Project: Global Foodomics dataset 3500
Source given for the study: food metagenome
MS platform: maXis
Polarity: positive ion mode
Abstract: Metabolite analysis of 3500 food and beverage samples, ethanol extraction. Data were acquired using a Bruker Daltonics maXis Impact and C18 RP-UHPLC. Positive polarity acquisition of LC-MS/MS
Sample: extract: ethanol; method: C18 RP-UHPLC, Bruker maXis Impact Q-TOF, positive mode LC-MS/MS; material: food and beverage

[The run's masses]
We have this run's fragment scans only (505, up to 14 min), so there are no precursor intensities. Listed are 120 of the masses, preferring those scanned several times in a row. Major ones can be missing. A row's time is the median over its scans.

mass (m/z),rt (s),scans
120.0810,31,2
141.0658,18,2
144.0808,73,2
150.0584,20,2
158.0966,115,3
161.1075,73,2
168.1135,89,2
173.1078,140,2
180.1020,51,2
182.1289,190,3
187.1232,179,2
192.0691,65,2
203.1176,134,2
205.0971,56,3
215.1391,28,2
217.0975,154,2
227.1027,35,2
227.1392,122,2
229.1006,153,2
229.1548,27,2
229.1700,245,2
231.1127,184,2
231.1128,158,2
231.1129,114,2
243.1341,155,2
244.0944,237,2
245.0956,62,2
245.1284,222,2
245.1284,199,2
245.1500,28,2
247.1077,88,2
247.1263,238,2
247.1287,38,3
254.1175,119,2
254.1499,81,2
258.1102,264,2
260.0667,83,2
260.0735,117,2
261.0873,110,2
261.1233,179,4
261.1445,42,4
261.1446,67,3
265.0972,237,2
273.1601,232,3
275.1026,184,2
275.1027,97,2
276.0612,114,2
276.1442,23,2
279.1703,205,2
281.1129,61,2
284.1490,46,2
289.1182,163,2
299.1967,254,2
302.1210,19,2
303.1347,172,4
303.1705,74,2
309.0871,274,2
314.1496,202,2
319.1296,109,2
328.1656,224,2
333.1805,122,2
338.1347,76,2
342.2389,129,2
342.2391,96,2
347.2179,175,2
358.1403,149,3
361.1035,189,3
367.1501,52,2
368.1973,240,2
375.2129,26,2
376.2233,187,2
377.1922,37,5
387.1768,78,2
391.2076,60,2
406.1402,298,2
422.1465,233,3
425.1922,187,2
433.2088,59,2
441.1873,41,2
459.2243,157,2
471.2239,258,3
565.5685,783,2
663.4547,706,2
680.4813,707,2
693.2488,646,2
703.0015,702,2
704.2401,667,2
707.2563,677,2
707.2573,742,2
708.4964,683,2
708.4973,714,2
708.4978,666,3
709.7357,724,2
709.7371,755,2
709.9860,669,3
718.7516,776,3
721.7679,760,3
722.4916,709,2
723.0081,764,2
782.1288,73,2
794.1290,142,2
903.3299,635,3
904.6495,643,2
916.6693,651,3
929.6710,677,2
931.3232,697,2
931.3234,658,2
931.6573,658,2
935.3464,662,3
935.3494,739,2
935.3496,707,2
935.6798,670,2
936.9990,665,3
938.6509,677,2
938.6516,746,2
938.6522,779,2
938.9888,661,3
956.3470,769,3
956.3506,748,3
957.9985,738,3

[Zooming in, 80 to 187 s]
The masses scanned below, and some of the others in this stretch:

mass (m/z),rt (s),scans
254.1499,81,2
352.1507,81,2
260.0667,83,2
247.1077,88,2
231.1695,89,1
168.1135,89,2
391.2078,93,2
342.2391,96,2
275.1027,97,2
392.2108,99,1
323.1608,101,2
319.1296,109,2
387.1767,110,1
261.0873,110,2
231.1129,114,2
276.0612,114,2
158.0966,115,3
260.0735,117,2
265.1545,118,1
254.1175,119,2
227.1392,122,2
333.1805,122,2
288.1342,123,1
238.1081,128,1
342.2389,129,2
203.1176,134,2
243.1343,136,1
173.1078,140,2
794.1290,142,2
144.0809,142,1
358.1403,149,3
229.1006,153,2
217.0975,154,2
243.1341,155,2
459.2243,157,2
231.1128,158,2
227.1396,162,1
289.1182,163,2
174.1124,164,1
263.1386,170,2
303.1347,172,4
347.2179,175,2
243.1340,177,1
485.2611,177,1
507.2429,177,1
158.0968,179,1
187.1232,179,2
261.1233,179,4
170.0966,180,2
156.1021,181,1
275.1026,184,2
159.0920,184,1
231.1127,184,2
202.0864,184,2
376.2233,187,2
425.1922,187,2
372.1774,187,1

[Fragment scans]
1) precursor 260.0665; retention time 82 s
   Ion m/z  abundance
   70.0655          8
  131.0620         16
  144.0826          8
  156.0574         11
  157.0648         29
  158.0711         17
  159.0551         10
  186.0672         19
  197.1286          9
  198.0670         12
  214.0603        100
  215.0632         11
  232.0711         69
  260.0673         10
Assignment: Ion C12H10N3O4+, likely [M+H]+ of C12H9N3O4; structure open.
Assigned peaks: 260.0673: C12H10N3O4+ (precursor); 232.0711: C11H10N3O3+; 198.0670: C11H8N3O+; 186.0672: C10H8N3O+; 159.0551: C9H7N2O+; 158.0711: C9H8N3+; 157.0648: C11H9O+; 156.0574: C11H8O+•

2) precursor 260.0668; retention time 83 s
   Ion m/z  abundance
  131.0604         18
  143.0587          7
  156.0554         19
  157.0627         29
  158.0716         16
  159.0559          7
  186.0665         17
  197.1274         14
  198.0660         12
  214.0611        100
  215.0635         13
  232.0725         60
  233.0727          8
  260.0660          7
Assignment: Ion C12H10N3O4+, likely [M+H]+ of C12H9N3O4; structure open.
Assigned peaks: 260.0660: C12H10N3O4+ (precursor); 232.0725: C11H10N3O3+; 214.0611: C11H8N3O2+; 198.0660: C11H8N3O+; 186.0665: C10H8N3O+; 159.0559: C9H7N2O+; 158.0716: C9H8N3+; 156.0554: C9H6N3+; 131.0604: C8H7N2+

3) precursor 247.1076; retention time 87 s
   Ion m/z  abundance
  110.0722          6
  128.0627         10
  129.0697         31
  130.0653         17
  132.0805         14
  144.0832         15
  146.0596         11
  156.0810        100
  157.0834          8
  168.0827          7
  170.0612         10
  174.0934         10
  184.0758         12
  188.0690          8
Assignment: Ion C13H15N2O3+, likely [M+H]+ of C13H14N2O3; structure open.
Candidates for C13H14N2O3 [M+H]+, with the chance of each: O=C(O)C1Cc2c([nH]c3ccccc23)C(CO)N1 38%; 3-(2-acetyl-1H-indol-3-yl)-2-aminopropanoic acid, CC(=O)c1[nH]c2ccccc2c1CC(N)C(=O)O 4%; 3-(3-acetylindol-3-yl)-2-aminopropanoic acid, CC(=O)C1(CC(N)C(=O)O)C=Nc2ccccc21 3%; something else 55%
Assigned peaks: 184.0758: C12H10NO+; 170.0612: C11H8NO+; 156.0810: C11H10N+; 146.0596: C9H8NO+; 132.0805: C9H10N+; 130.0653: C9H8N+; 129.0697: C10H9+

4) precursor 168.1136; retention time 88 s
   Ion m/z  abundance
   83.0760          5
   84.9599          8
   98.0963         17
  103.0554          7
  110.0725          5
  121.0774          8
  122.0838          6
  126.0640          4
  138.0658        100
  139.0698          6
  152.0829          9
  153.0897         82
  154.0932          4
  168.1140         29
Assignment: Ion C8H14N3O+, likely [M+H]+ of C8H13N3O; structure open.
Assigned peaks: 168.1140: C8H14N3O+ (precursor); 153.0897: C7H11N3O+•; 152.0829: C7H10N3O+; 138.0658: C6H8N3O+; 98.0963: C6H12N+

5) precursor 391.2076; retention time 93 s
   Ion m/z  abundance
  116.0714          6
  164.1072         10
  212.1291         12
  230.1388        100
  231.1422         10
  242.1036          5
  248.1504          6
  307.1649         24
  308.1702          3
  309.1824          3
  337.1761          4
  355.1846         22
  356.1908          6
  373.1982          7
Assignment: Ion C17H31N2O8+, likely [M+H]+ of C17H30N2O8; structure open. Class: Carboxylic acids and derivatives.
Candidates for C17H30N2O8 [M+H]+, with the chance of each: CC(C)CC(NCC(=O)C(O)C(O)C(O)CO)C(=O)N1CCCC1C(=O)O (in silico) 17%; CCC(C)C(NCC(=O)C(O)C(O)C(O)CO)C(=O)N1CCCC1C(=O)O (in silico) 3%; something else 80%
Assigned peaks: 373.1982: C17H29N2O7+; 307.1649: C16H23N2O4+; 248.1504: C11H22NO5+; 242.1036: C11H16NO5+; 230.1388: C11H20NO4+; 212.1291: C11H18NO3+; 164.1072: C10H14NO+; 116.0714: C5H10NO2+

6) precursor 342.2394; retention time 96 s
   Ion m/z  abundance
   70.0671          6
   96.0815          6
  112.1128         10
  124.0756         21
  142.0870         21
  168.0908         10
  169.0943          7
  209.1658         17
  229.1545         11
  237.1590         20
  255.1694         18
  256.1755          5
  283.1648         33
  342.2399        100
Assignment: Low-mass fragments fit 142.0870 C7H12NO2+, 124.0756 C7H10NO+, 112.1128 C7H14N+, 96.0815 C6H10N+. Formula candidates: C17H32N3O4+ 0.14.

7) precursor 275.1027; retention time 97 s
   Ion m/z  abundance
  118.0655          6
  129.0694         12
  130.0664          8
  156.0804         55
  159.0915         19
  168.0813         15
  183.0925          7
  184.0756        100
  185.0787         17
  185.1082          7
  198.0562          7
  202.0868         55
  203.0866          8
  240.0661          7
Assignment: Ion C14H15N2O4+; neutral C14H14N2O4, RDBE 9; structure open.
Assigned peaks: 240.0661: C14H10NO3+; 202.0868: C12H12NO2+; 198.0562: C12H8NO2+; 185.1082: C12H13N2+; 184.0756: C12H10NO+; 183.0925: C12H11N2+; 168.0813: C12H10N+; 159.0915: C10H11N2+; 156.0804: C11H10N+; 129.0694: C10H9+; 118.0655: C8H8N+

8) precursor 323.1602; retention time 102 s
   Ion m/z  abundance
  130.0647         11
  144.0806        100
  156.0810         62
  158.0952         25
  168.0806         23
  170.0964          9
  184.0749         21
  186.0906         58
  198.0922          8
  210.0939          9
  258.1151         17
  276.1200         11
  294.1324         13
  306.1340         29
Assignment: Ion C16H23N2O5+, likely [M+H]+ of C16H22N2O5; structure open.
Candidates for C16H22N2O5 [M+H]+, with the chance of each: OCC(O)C(O)C(O)C(O)C1NCCc2c1[nH]c1ccccc21 (in silico) 6%; NCCc1c(C2OC(CO)C(O)C(O)C2O)[nH]c2ccccc12 (in silico) 4%; something else 90%
Assigned peaks: 306.1340: C16H20NO5+; 198.0922: C13H12NO+; 170.0964: C12H12N+; 168.0806: C12H10N+; 156.0810: C11H10N+; 144.0806: C10H10N+; 130.0647: C9H8N+

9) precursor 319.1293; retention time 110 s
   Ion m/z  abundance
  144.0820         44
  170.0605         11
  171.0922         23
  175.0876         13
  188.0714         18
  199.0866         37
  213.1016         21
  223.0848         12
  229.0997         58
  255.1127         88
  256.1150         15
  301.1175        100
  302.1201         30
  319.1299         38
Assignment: Tentative composition C16H19N2O5+.

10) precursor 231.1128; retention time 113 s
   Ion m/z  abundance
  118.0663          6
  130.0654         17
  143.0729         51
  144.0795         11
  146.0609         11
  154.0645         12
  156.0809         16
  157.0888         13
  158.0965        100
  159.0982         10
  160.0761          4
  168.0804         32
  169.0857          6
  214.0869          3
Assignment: Tetrahydroharman-3-carboxylic acid, C13H14N2O2, [M+H]+, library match (level 2). SMILES CC1NC(C(=O)O)Cc2c1[nH]c1ccccc21. Class: Alkaloids and derivatives > Harmala alkaloids.
Assigned peaks: 214.0869: C13H12NO2+; 168.0804: C12H10N+; 158.0965: C11H12N+; 157.0888: C11H11N+•; 156.0809: C11H10N+; 154.0645: C11H8N+; 146.0609: C9H8NO+; 143.0729: C10H9N+•; 130.0654: C9H8N+ indolylmethyl (quinolinium)

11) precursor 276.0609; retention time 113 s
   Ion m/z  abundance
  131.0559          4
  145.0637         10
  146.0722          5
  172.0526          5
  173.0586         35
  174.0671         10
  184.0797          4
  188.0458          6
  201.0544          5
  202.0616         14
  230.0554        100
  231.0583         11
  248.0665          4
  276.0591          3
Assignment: Composition C12H10N3O5+; not identified further.

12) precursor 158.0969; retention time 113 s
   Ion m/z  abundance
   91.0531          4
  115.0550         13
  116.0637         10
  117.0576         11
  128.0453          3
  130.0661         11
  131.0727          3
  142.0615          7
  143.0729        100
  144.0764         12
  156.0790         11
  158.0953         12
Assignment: Composition C11H12N+; not identified further. Possibly formed in the source.
Assigned peaks: 158.0953: C11H12N+ (precursor); 143.0729: C10H9N+•; 130.0661: C9H8N+; 117.0576: C8H7N+•; 115.0550: C9H7+

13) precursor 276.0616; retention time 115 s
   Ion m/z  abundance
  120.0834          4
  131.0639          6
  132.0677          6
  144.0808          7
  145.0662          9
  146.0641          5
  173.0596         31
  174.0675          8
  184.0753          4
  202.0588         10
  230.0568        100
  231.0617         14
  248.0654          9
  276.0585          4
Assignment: Composition C12H10N3O5+; not identified further.
Assigned peaks: 230.0568: C11H8N3O3+; 173.0596: C11H9O2+; 144.0808: C10H10N+

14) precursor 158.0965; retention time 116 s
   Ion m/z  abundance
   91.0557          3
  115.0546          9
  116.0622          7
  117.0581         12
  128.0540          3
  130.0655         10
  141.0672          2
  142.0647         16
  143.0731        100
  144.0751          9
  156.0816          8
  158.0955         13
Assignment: Composition C11H12N+; not identified further. Possibly formed in the source.
Assigned peaks: 158.0955: C11H12N+ (precursor); 143.0731: C10H9N+•; 142.0647: C10H8N+; 130.0655: C9H8N+; 117.0581: C8H7N+•; 115.0546: C9H7+

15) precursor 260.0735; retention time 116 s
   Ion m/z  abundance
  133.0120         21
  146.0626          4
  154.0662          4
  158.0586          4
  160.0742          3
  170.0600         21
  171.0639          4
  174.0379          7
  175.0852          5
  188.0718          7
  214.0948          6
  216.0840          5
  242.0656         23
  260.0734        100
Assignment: Mass differences fit CO2 to 216.0840.

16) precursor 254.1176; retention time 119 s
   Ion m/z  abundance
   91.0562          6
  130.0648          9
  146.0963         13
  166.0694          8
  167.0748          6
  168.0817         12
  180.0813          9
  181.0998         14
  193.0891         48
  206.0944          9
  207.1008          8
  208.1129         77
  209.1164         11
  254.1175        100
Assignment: Ion C16H16NO2+, likely [M+H]+ of C16H15NO2; structure open.
Assigned peaks: 254.1175: C16H16NO2+ (precursor); 208.1129: C15H14N+; 193.0891: C14H11N+•; 180.0813: C13H10N+; 168.0817: C12H10N+; 146.0963: C10H12N+; 130.0648: C9H8N+

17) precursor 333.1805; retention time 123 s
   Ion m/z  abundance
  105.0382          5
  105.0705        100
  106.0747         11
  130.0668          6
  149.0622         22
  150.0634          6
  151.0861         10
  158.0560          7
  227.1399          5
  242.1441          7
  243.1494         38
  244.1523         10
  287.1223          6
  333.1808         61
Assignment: Low-mass fragments fit 105.0705 C8H9+. Formula candidates: C18H25N2O4+ 0.19.

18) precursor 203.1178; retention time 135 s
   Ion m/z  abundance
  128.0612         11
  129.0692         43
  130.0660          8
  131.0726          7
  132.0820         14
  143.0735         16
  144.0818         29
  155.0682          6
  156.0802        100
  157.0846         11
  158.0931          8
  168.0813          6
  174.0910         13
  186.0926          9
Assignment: Tentative composition C12H15N2O+. This spectrum alone may not be enough to confirm it.
Assigned peaks: 186.0926: C12H12NO+; 174.0910: C11H12NO+; 168.0813: C12H10N+; 156.0802: C11H10N+; 144.0818: C10H10N+; 143.0735: C10H9N+•; 130.0660: C9H8N+; 129.0692: C10H9+

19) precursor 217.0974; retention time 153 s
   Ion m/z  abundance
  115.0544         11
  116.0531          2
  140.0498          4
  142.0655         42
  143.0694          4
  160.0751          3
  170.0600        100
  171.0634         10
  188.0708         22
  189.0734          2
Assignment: Composition C12H13N2O2+; not identified further.
Assigned peaks: 188.0708: C11H10NO2+; 170.0600: C11H8NO+; 142.0655: C10H8N+; 115.0544: C9H7+

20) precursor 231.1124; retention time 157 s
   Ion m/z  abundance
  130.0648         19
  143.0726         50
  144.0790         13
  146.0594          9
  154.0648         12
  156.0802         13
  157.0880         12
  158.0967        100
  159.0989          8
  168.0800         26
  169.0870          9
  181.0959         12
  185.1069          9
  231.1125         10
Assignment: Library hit: Tetrahydroharman-3-carboxylic acid; C13H14N2O2; [M+H]+; CC1NC(C(=O)O)Cc2c1[nH]c1ccccc21. (Harmala alkaloids).
Assigned peaks: 231.1125: C13H15N2O2+ (precursor); 158.0967: C11H12N+; 157.0880: C11H11N+•; 156.0802: C11H10N+; 154.0648: C11H8N+; 146.0594: C9H8NO+; 143.0726: C10H9N+•; 130.0648: C9H8N+ indolylmethyl (quinolinium)

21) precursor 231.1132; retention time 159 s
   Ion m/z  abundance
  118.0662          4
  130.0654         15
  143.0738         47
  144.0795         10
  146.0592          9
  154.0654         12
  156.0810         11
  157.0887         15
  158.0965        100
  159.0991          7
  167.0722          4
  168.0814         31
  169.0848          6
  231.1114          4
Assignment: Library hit: Tetrahydroharman-3-carboxylic acid; C13H14N2O2; [M+H]+; CC1NC(C(=O)O)Cc2c1[nH]c1ccccc21. Belongs to Alkaloids and derivatives / Harmala alkaloids.
Assigned peaks: 231.1114: C13H15N2O2+ (precursor); 168.0814: C12H10N+; 158.0965: C11H12N+; 157.0887: C11H11N+•; 156.0810: C11H10N+; 154.0654: C11H8N+; 143.0738: C10H9N+•; 130.0654: C9H8N+ indolylmethyl (quinolinium); 118.0662: C8H8N+

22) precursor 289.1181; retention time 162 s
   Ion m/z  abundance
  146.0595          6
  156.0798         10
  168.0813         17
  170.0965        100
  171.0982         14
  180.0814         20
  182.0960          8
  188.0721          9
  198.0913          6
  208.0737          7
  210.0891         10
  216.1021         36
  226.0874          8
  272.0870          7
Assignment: Ion C15H17N2O4+, likely [M+H]+ of C15H16N2O4; structure open.
Candidates for C15H16N2O4 [M+H]+, with the chance of each: O=C(O)CCC1NC(C(=O)O)Cc2c1[nH]c1ccccc21 49%; O=C(O)CCC1(C(=O)O)NCCc2c1[nH]c1ccccc21 9%; something else 42%
Assigned peaks: 226.0874: C14H12NO2+; 216.1021: C13H14NO2+; 210.0891: C11H14O4+•; 198.0913: C13H12NO+; 182.0960: C13H12N+; 180.0814: C13H10N+; 170.0965: C12H12N+; 168.0813: C12H10N+; 146.0595: C9H8NO+

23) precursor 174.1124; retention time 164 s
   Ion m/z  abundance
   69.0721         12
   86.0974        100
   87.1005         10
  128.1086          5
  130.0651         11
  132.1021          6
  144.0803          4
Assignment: Tentative composition C8H16NO3+. This spectrum alone may not be enough to confirm it.
Candidates for C8H15NO3 [M+H]+, with the chance of each: N-acetyl-l-leucine, CC(=O)NC(CC(C)C)C(=O)O 13%; N-Acetyl-allo-isoleucine, CCC(C)C(NC(C)=O)C(=O)O 5%; something else 82%
Assigned peaks: 132.1021: C6H14NO2+; 86.0974: C5H12N+

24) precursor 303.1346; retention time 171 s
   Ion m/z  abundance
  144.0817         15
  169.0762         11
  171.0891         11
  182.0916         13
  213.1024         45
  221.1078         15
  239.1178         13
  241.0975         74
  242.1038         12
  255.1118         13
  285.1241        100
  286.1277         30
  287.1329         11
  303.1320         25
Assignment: Ion C16H19N2O4+, likely [M+H]+ of C16H18N2O4; structure open.
Assigned peaks: 303.1320: C16H19N2O4+ (precursor); 285.1241: C16H17N2O3+; 241.0975: C14H13N2O2+; 239.1178: C15H15N2O+; 221.1078: C15H13N2+; 213.1024: C13H13N2O+; 169.0762: C11H9N2+; 144.0817: C10H10N+

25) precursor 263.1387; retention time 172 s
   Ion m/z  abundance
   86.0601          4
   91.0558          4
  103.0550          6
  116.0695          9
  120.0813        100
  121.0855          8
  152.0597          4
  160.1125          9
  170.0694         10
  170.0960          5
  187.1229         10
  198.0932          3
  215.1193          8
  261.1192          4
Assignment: Ion C14H19N2O3+, likely [M+H]+ of C14H18N2O3; structure open. Class: Carboxylic acids and derivatives.
Assigned peaks: 187.1229: C12H15N2+; 170.0960: C12H12N+; 170.0694: C7H10N2O3+•; 160.1125: C11H14N+; 120.0813: C8H10N+; 103.0550: C8H7+

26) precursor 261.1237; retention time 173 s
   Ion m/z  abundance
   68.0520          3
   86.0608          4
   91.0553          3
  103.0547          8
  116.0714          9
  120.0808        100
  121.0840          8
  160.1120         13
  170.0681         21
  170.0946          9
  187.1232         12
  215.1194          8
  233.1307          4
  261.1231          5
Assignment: [M+H]+ of C14H16N2O3; best candidate, uncertain: cyclo(Phe-4-Hyp), O=C1C(Cc2ccccc2)N=C(O)C2CC(O)CN12. Class: Carboxylic acids and derivatives.
Candidates for C14H16N2O3 [M+H]+, with the chance of each: cyclo(Phe-4-Hyp), O=C1C(Cc2ccccc2)N=C(O)C2CC(O)CN12 54%; cyclo(-L-Phe-D-6-Hyp), O=C1C(Cc2ccccc2)N=C(O)C2(O)CCCN12 12%; 3S-hydroxylcyclo(S-Pro-S-Phe), O=C1NC(Cc2ccccc2)C(=O)N2C(O)CCC12 7%; O=C1NC(Cc2ccccc2)C(=O)N2CCC(O)C12 4%; something else 23%
Assigned peaks: 261.1231: C14H17N2O3+ (precursor); 187.1232: C12H15N2+; 170.0681: C7H10N2O3+•; 160.1120: C11H14N+; 120.0808: C8H10N+; 116.0714: C5H10NO2+; 103.0547: C8H7+; 86.0608: C4H8NO+

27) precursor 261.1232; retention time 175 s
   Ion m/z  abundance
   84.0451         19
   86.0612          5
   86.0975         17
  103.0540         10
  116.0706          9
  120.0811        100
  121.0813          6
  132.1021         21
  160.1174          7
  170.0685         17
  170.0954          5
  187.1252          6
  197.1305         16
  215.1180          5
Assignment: Ion C14H17N2O3+, likely [M+H]+ of C14H16N2O3; structure open. Class: Carboxylic acids and derivatives.
Candidates for C14H16N2O3 [M+H]+, with the chance of each: cyclo(Phe-4-Hyp), O=C1C(Cc2ccccc2)N=C(O)C2CC(O)CN12 29%; cyclo(-L-Phe-D-6-Hyp), O=C1C(Cc2ccccc2)N=C(O)C2(O)CCCN12 27%; something else 44%
Assigned peaks: 215.1180: C13H15N2O+; 170.0685: C7H10N2O3+•; 120.0811: C8H10N+; 116.0706: C5H10NO2+; 103.0540: C8H7+; 86.0975: C5H12N+; 84.0451: C4H6NO+

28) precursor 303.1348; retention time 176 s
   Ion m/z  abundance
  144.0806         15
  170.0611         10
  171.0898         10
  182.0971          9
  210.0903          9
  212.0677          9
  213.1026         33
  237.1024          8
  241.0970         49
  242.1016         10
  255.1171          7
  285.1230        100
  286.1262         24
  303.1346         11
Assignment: Ion C16H19N2O4+, likely [M+H]+ of C16H18N2O4; structure open.
Assigned peaks: 303.1346: C16H19N2O4+ (precursor); 285.1230: C16H17N2O3+; 241.0970: C14H13N2O2+; 237.1024: C15H13N2O+; 213.1026: C13H13N2O+; 182.0971: C13H12N+; 170.0611: C11H8NO+; 144.0806: C10H10N+

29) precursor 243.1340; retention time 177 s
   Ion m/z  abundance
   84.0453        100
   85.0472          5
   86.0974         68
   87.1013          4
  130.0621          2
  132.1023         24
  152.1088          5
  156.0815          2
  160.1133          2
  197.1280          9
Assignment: Composition C11H19N2O4+; not identified further. Class: Carboxylic acids and derivatives.
Assigned peaks: 197.1280: C10H17N2O2+; 132.1023: C6H14NO2+; 86.0974: C5H12N+; 84.0453: C4H6NO+

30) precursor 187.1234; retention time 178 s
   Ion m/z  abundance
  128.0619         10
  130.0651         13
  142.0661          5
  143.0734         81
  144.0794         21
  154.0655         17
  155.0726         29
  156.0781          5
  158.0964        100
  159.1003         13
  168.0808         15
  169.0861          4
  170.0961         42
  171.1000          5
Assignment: [M+H]+ of C12H14N2; best candidate, uncertain: Tetrahydroharman, CC1NCCc2c1[nH]c1ccccc21.
Candidates for C12H14N2 [M+H]+, with the chance of each: Tetrahydroharman, CC1NCCc2c1[nH]c1ccccc21 63%; 1-methyl-2,3,4,5-tetrahydro-1H-pyrido[4,3-b]indole, CC1NCCc2[nH]c3ccccc3c21 6%; something else 31%
Assigned peaks: 170.0961: C12H12N+; 158.0964: C11H12N+; 155.0726: C11H9N+•; 143.0734: C10H9N+•; 142.0661: C10H8N+; 130.0651: C9H8N+; 128.0619: C10H8+•

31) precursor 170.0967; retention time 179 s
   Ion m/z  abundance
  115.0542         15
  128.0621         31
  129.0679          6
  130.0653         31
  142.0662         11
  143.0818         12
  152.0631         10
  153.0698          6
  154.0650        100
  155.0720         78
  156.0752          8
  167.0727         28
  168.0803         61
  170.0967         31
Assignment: Appears at about the same time as scan 30, and the two masses fit one molecule, C12H14N2, as [M+H]+ there and [M+H-NH3]+ here. That would make the ion C12H12N+.
Assigned peaks: 170.0967: C12H12N+ (precursor); 154.0650: C11H8N+; 153.0698: C12H9+; 142.0662: C10H8N+; 130.0653: C9H8N+; 128.0621: C10H8+•; 115.0542: C9H7+

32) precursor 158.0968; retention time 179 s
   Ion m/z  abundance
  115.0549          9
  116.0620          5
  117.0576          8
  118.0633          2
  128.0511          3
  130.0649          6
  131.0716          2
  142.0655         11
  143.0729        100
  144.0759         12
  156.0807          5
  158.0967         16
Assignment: Composition C11H12N+; not identified further. Possibly formed in the source.
Assigned peaks: 158.0967: C11H12N+ (precursor); 143.0729: C10H9N+•; 142.0655: C10H8N+; 130.0649: C9H8N+; 115.0549: C9H7+

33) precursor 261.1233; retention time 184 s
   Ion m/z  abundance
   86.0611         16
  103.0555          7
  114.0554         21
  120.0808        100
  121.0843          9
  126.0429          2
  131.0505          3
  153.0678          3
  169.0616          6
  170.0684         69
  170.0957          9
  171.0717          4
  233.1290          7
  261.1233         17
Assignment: [M+H]+ of C14H16N2O3. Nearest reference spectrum cyclo(Phe-4-Hyp), O=C1NC(Cc2ccccc2)C(=O)N2CC(O)CC12; the fit is partial, so an isomer is as likely. Compound class: Carboxylic acids and derivatives.
Assigned peaks: 261.1233: C14H17N2O3+ (precursor); 233.1290: C13H17N2O2+; 170.0684: C7H10N2O3+•; 120.0808: C8H10N+; 114.0554: C5H8NO2+

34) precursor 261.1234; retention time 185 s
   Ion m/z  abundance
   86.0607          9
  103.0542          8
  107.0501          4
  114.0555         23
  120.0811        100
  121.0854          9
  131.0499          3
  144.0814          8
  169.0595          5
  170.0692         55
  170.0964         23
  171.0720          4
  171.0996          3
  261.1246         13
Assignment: Tentative: cyclo(Phe-4-Hyp) (C14H16N2O3, [M+H]+), O=C1NC(Cc2ccccc2)C(=O)N2CC(O)CC12, or a close isomer. Belongs to Organic acids and derivatives > Carboxylic acids and derivatives.
Assigned peaks: 261.1246: C14H17N2O3+ (precursor); 170.0692: C7H10N2O3+•; 144.0814: C10H10N+; 131.0499: C9H7O+; 120.0811: C8H10N+; 114.0555: C5H8NO2+; 103.0542: C8H7+

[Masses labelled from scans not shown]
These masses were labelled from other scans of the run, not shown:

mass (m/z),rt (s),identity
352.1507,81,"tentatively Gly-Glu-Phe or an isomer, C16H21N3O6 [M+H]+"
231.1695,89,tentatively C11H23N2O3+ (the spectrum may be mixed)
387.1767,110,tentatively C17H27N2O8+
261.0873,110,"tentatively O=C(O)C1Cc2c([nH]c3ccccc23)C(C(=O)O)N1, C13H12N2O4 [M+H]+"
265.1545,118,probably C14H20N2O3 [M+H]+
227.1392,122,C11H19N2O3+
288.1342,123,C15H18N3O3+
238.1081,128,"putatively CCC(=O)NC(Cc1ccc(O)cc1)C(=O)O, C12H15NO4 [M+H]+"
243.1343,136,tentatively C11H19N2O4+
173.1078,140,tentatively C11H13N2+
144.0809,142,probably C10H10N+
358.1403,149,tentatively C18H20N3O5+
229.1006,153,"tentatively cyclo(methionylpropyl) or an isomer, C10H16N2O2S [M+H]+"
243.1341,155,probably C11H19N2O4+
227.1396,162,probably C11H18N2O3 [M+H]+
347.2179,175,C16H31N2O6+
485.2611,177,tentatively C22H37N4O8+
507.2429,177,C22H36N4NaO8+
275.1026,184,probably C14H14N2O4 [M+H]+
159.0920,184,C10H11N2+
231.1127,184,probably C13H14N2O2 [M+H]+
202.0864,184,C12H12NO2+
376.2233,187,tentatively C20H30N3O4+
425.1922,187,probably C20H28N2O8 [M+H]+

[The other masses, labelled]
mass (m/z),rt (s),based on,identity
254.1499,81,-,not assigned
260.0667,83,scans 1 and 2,probably C12H9N3O4 [M+H]+
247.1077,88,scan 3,probably C13H14N2O3 [M+H]+
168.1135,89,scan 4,probably C8H13N3O [M+H]+
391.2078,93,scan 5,probably C17H30N2O8 [M+H]+
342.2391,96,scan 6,not assigned
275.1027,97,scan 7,C14H15N2O4+
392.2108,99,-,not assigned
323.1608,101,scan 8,probably C16H22N2O5 [M+H]+
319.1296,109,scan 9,tentatively C16H19N2O5+
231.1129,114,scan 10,"putatively Tetrahydroharman-3-carboxylic acid, C13H14N2O2 [M+H]+"
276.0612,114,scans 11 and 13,probably C12H10N3O5+
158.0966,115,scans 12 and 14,C11H12N+
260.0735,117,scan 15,not assigned
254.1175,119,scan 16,probably C16H15NO2 [M+H]+
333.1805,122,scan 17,not assigned
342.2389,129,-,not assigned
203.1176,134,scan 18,tentatively C12H15N2O+
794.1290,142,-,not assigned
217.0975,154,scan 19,C12H13N2O2+
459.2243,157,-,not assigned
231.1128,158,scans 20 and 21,"putatively Tetrahydroharman-3-carboxylic acid, C13H14N2O2 [M+H]+"
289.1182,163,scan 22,probably C15H16N2O4 [M+H]+
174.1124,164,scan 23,tentatively C8H16NO3+
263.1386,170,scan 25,probably C14H18N2O3 [M+H]+
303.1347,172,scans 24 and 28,probably C16H18N2O4 [M+H]+
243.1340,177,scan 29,C11H19N2O4+
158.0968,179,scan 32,C11H12N+
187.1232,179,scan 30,"tentatively Tetrahydroharman, C12H14N2 [M+H]+"
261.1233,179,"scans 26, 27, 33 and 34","tentatively cyclo(Phe-4-Hyp), C14H16N2O3 [M+H]+"
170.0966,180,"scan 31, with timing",probably [M+H-NH3]+ of the molecule that gives 187.1232 (tentatively Tetrahydroharman)
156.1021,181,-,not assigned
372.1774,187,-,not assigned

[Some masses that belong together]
- At 179 s, 2 masses probably come from one molecule, tentatively Tetrahydroharman (C12H14N2): 187.1232 [M+H]+ and 170.0966 [M+H-NH3]+.